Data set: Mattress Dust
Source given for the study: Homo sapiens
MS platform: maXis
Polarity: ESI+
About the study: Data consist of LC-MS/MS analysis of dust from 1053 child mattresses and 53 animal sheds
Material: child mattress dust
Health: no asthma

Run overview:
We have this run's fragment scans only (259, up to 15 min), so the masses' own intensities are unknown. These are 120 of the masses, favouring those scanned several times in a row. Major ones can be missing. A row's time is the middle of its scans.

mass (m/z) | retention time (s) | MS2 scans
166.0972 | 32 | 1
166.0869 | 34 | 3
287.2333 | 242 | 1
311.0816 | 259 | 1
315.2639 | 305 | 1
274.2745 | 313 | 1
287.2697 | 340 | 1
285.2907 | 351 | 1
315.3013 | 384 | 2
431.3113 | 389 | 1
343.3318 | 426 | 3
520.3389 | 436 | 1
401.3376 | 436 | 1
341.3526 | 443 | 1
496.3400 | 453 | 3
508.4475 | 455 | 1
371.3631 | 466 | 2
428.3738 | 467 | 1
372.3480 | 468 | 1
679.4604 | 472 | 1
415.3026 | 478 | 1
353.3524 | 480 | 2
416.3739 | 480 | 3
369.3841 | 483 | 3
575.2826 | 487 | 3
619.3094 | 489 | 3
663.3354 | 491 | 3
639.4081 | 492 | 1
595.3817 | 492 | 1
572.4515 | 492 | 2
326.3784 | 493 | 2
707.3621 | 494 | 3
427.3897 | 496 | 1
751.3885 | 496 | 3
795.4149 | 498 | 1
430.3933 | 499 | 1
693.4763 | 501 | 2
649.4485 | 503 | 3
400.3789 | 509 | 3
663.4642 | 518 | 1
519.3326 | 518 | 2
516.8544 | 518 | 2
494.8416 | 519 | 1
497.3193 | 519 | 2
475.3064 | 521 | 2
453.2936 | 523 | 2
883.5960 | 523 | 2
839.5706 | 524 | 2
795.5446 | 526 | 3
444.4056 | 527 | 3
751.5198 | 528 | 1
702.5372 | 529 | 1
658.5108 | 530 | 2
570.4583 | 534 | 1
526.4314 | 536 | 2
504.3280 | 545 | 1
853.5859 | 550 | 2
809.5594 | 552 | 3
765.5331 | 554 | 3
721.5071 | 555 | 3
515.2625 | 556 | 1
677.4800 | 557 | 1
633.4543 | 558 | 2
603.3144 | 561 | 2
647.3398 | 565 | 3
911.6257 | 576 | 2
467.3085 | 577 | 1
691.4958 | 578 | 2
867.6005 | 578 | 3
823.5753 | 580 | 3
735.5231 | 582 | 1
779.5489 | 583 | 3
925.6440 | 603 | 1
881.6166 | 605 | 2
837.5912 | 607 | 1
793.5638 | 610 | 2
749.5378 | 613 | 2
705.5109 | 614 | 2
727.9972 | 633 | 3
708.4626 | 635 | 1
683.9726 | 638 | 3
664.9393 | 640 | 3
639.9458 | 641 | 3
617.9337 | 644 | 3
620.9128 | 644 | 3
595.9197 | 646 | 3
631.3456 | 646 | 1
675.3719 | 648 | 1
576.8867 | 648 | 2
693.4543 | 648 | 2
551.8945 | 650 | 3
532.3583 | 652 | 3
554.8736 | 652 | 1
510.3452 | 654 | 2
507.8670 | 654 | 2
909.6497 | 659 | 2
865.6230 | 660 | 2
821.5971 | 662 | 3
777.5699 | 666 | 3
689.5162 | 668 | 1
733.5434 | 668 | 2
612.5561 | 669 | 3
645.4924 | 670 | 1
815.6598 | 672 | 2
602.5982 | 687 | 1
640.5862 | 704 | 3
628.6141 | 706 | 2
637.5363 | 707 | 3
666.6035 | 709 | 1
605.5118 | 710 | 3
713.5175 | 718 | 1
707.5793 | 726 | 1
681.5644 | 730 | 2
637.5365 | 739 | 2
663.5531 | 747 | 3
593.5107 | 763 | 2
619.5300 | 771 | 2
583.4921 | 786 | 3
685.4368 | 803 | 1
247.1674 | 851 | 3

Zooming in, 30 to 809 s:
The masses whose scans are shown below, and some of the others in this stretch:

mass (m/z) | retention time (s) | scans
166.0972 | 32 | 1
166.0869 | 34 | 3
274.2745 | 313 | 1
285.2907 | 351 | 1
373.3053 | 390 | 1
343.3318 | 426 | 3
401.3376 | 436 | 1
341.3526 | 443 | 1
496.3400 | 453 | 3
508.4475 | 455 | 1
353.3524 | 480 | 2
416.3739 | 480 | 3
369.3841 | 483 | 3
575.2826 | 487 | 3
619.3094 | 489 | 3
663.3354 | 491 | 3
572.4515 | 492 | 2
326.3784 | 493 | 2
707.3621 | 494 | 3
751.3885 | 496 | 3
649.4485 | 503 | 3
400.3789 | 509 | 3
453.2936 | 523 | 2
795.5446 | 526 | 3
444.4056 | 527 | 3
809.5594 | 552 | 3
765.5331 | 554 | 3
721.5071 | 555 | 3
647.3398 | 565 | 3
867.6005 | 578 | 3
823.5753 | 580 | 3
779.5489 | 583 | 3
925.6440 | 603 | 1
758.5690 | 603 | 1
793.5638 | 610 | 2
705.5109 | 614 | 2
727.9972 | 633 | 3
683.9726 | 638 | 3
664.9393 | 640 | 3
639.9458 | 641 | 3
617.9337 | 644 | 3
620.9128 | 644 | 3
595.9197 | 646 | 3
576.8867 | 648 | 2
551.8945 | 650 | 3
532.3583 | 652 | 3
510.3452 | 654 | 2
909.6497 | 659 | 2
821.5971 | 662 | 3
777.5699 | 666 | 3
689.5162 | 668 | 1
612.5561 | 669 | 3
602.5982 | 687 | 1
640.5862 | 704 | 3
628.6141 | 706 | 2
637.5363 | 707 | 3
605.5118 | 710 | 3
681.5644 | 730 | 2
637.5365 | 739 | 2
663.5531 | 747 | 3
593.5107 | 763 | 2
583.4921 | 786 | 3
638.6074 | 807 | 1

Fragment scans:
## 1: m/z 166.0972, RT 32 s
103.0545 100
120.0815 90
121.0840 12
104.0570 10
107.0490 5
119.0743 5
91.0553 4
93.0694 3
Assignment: Ranked ion formulas (unconfirmed): C8H12N3O+ 0.65. If right, neutral C8H11N3O, [M+H]+.

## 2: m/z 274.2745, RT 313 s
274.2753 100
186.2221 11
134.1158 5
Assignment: Ion C16H36NO2+, likely [M]+ of C16H36NO2; structure open. (p = 0.96).
Possible structures for C16H36NO2 [M]+ (probability):
  0.19 decyl-[2-(2-hydroxyethoxy)ethyl]-dimethylazanium, CCCCCCCCCC[N+](C)(C)CCOCCO
  0.14 decyl-(2-hydroxy-3-methoxypropyl)-dimethylazanium, CCCCCCCCCC[N+](C)(C)CC(O)COC
  0.04 CCCCCCCCCC[N+](C)(C)CCC(O)CO (in silico)
  0.63 not listed
Peak formulas, by exact mass:
  274.2753 precursor
  186.2221 C12H28N+ loss of C4H8O2
  134.1158 C6H16NO2+ loss of C10H20

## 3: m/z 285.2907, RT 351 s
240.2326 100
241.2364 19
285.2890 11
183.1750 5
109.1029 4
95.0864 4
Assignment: Likely N-[3-(Dimethylamino)propyl]dodecanamide, CCCCCCCCCCCC(=O)NCCCN(C)C or a close isomer (C17H36N2O, [M+H]+). (p = 0.90). Class: Fatty Acyls.
Peak formulas, by exact mass:
  285.2890 precursor
  240.2326 C15H30NO+ loss of C2H7N
  183.1750 C12H23O+ loss of C5H14N2
  109.1029 C8H13+

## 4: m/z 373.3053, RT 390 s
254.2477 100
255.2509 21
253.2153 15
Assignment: Likely CCCCCCCCCCCCCC(=O)NCCN(CCO)CC(=O)O or a close isomer (C20H40N2O4, [M+H]+). (p = 0.80). Class: Carboxylic acids and derivatives.
Peak formulas, by exact mass:
  254.2477 C16H32NO+ loss of C4H9NO3
  253.2153 C16H29O2+ loss of C4H12N2O2

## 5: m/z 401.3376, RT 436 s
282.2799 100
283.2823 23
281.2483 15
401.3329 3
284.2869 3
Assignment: [M+H]+ of C22H44N2O4; a weak lead is CCCCCCCCCCCCCCCC(=O)NCCN(CCO)CC(=O)O or something close to it. (p = 0.62). Class: Carboxylic acids and derivatives.
Peak formulas, by exact mass:
  401.3329 precursor
  282.2799 C18H36NO+ loss of C4H9NO3
  281.2483 C18H33O2+ loss of C4H12N2O2

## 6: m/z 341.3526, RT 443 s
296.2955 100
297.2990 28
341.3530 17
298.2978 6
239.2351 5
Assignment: Likely N-[3-(dimethylamino)propyl]hexadecanamide, CCCCCCCCCCCCCCCC(=O)NCCCN(C)C or a close isomer (C21H44N2O, [M+H]+). (p = 0.74).
Peak formulas, by exact mass:
  341.3530 precursor
  296.2955 C19H38NO+ loss of C2H7N
  239.2351 C16H31O+ loss of C5H14N2

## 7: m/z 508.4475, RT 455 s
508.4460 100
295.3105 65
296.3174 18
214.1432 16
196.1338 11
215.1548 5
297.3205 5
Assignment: Ranked ion formulas (unconfirmed): C30H58N3O3+ 0.12.

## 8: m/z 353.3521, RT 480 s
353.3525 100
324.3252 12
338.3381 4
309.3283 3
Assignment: Ion C22H45N2O+, likely [M+H]+ of C22H44N2O; structure open. (p = 0.77).
Possible structures (probability):
  0.43 2-(2-heptadecyl-4,5-dihydroimidazol-1-yl)ethanol, CCCCCCCCCCCCCCCCCC1=NCCN1CCO as [M+H]+
  0.04 CCCCCCCCCCCCCCCC1=NCC[N+]1(CC)CCO as [M]+
  0.53 not listed
Peak formulas, by exact mass:
  353.3525 precursor
  324.3252 C21H42NO+ loss of CH3N
  309.3283 C20H41N2+ loss of C2H4O

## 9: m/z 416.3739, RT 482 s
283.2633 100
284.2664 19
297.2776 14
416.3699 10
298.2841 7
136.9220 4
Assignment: Best ion formula, uncertain: C24H50NO4+. (p = 0.71).
Peak formulas, by exact mass:
  416.3699 precursor
  297.2776 C19H37O2+ loss of C5H13NO2
  283.2633 C18H35O2+ loss of C6H15NO2

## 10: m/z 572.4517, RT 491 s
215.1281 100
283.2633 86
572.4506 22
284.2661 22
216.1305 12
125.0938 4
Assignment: Best ion formula, uncertain: C32H62NO7+. (p = 0.67).
Possible structures for C32H62NO7 [M]+ (probability):
  0.14 CCCCCCCCCCCCCCCC(=O)OCC[N+](C)(CCO)CCOC(=O)CCCCCCCC(=O)O (in silico)
  0.86 not listed
Peak formulas, by exact mass:
  572.4506 precursor
  283.2633 C18H35O2+
  215.1281 C11H19O4+

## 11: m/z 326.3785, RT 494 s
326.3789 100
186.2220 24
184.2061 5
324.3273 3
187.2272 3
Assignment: [M]+ of C22H48N; a weak lead is Didecyl-dimethylammonium, CCCCCCCCCC[N+](C)(C)CCCCCCCCCC or something close to it. (p = 0.50). Class: Organonitrogen compounds.
Peak formulas, by exact mass:
  326.3789 precursor
  186.2220 C12H28N+ loss of C10H20
  184.2061 C12H26N+ loss of C10H22

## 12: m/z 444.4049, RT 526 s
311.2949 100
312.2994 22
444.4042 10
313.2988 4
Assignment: Best ion formula, uncertain: C26H54NO4+. (p = 0.68).
Possible structures for C26H54NO4 [M]+ (probability):
  0.11 CCCCCCCCCCCCCCCCCC(=O)OCC[N+](C)(C)CCOCCO (in silico)
  0.89 not listed
Peak formulas, by exact mass:
  444.4042 precursor
  311.2949 C20H39O2+ loss of C6H15NO2

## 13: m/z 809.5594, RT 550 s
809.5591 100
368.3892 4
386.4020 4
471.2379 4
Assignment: Composition C40H82NaO14+; not identified further. This ion alone may not settle the call.

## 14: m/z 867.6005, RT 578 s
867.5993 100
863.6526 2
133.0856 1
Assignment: Best ion formula, uncertain: C43H88NaO15+. A better scan would help confirm this.

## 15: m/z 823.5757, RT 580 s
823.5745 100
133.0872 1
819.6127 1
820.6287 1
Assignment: Best ion formula, uncertain: C41H84NaO14+. This ion alone may not settle the call.

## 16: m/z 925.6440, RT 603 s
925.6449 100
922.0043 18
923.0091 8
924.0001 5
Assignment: Composition C46H94NaO16+; not identified further. This ion alone may not settle the call.

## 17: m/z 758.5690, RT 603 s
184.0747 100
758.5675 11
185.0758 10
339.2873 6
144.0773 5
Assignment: Best ion formula, uncertain: C42H81NO8P+. (p = 0.88). Class: Glycerophospholipids.
Peak formulas, by exact mass:
  758.5675 precursor
  339.2873 C21H39O3+

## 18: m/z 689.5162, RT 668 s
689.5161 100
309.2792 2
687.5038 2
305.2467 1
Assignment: [M+H]+ of C38H73O8P; a weak lead is CCCCCCC=CCCCCCCCC(=O)OC(COC(=O)CCCCCCCCCCCCCCC)COP(=O)(O)OCCC or something close to it. A better scan would help confirm this. (p = 0.53).
Peak formulas, by exact mass:
  689.5161 precursor
  309.2792 C20H37O2+
  305.2467 C20H33O2+

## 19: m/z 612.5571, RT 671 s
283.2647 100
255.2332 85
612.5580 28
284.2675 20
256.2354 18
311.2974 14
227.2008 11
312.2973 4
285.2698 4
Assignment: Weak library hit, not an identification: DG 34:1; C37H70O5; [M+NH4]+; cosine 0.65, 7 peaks.

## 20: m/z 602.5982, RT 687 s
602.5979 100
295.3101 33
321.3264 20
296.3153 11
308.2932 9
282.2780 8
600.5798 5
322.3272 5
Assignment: Best ion formula, uncertain: C39H76N3O+. (p = 0.62).
Possible structures for C39H75N3O [M+H]+ (probability):
  0.19 CCCCCCCCC=CCCCCCCCC(=O)NC(C)N1CCN=C1CCCCCCCCCCCCCCCC (in silico)
  0.81 not listed
Peak formulas, by exact mass:
  602.5979 precursor
  321.3264 C21H41N2+
  308.2932 C20H38NO+
  295.3101 C19H39N2+
  282.2780 C18H36NO+

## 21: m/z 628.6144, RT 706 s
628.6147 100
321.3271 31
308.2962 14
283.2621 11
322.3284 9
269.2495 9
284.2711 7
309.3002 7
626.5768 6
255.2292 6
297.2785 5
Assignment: [M]+ of C41H78N3O; a weak lead is CCCCCCCCC=CCCCCCCCC(=O)NCC[N+]1(C)CCN=C1CCCCCCCC=CCCCCCCCC or something close to it. (p = 0.58).
Peak formulas, by exact mass:
  628.6147 precursor
  321.3271 C21H41N2+
  308.2962 C20H38NO+
  284.2711 C16H34N3O+

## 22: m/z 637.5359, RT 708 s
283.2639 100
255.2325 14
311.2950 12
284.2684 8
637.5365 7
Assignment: Ranked ion formulas (unconfirmed): C39H73O6+ 0.22.

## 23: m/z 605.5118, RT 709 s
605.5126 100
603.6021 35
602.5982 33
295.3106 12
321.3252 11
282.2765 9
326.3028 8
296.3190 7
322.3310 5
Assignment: Likely inorganic or metal-containing ion. (p = 0.80)

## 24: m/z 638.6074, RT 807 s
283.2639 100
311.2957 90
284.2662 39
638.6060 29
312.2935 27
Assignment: Best ion formula, uncertain: C40H80NO4+. (p = 0.85).
Peak formulas, by exact mass:
  638.6060 precursor
  311.2957 C20H39O2+
  283.2639 C18H35O2+

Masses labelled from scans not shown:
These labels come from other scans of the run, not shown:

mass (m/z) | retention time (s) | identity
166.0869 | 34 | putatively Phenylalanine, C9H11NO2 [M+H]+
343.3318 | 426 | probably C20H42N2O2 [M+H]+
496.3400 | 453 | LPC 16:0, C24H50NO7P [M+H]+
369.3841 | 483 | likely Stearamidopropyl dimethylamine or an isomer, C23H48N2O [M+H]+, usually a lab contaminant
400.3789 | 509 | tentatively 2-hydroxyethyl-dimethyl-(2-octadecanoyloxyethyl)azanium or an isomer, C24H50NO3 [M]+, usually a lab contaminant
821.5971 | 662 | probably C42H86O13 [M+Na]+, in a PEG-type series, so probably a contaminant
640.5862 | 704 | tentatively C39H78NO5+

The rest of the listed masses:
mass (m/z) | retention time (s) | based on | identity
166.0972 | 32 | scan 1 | unlabelled
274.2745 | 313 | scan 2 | probably C16H36NO2 [M]+
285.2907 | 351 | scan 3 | likely N-[3-(Dimethylamino)propyl]dodecanamide or an isomer, C17H36N2O [M+H]+, usually a lab contaminant
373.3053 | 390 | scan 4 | likely CCCCCCCCCCCCCC(=O)NCCN(CCO)CC(=O)O or an isomer, C20H40N2O4 [M+H]+, usually a lab contaminant
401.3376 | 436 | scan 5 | tentatively CCCCCCCCCCCCCCCC(=O)NCCN(CCO)CC(=O)O or an isomer, C22H44N2O4 [M+H]+, usually a lab contaminant
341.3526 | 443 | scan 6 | likely N-[3-(dimethylamino)propyl]hexadecanamide or an isomer, C21H44N2O [M+H]+, usually a lab contaminant
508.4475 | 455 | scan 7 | unlabelled
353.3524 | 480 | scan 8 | probably C22H44N2O [M+H]+
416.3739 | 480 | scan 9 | tentatively C24H50NO4+
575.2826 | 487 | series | probably an ethoxylated polymer, in a series with steps of C2H4O
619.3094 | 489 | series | probably an ethoxylated polymer, in a series with steps of C2H4O
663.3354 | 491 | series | probably an ethoxylated polymer, in a series with steps of C2H4O
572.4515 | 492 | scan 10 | tentatively C32H62NO7+
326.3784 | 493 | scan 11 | tentatively Didecyl-dimethylammonium or an isomer, C22H48N [M]+, usually a lab contaminant
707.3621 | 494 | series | probably an ethoxylated polymer, in a series with steps of C2H4O
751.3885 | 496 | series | probably an ethoxylated polymer, in a series with steps of C2H4O
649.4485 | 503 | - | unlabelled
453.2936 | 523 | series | probably an ethoxylated polymer, in a series with steps of C2H4O
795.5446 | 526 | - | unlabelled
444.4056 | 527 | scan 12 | tentatively C26H54NO4+
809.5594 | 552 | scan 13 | probably C40H82NaO14+
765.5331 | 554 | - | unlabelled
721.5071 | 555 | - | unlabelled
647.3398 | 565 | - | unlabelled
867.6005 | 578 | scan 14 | tentatively C43H88NaO15+
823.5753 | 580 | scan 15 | tentatively C41H84NaO14+
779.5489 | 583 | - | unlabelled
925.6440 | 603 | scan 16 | probably C46H94NaO16+, in a PEG-type series, so probably a contaminant
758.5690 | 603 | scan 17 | tentatively C42H81NO8P+
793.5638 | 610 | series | probably an ethoxylated polymer, in a series with steps of C2H4O
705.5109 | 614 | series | probably an ethoxylated polymer, in a series with steps of C2H4O
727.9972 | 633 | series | probably an ethoxylated polymer, in a series with steps of C2H4O
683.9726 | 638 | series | probably an ethoxylated polymer, in a series with steps of C2H4O
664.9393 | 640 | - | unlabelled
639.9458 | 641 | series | probably an ethoxylated polymer, in a series with steps of C2H4O
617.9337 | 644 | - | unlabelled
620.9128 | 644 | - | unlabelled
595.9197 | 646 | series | probably an ethoxylated polymer, in a series with steps of C2H4O
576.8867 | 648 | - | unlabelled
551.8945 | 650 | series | probably an ethoxylated polymer, in a series with steps of C2H4O
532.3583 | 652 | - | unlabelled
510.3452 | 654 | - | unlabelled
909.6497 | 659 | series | probably an ethoxylated polymer, in a series with steps of C2H4O
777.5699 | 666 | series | probably an ethoxylated polymer, in a series with steps of C2H4O
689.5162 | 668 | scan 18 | tentatively CCCCCCC=CCCCCCCCC(=O)OC(COC(=O)CCCCCCCCCCCCCCC)COP(=O)(O)OCCC or an isomer, C38H73O8P [M+H]+, though it lies in a PEG-type series
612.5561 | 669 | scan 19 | unlabelled
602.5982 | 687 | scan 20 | tentatively C39H76N3O+
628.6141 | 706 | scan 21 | tentatively CCCCCCCCC=CCCCCCCCC(=O)NCC[N+]1(C)CCN=C1CCCCCCCC=CCCCCCCCC or an isomer, C41H78N3O [M]+, usually a lab contaminant
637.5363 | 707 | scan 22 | unlabelled
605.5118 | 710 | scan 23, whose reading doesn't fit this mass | unlabelled
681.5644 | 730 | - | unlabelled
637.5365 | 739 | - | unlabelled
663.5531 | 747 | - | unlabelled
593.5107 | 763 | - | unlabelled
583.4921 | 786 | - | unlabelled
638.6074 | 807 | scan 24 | tentatively C40H80NO4+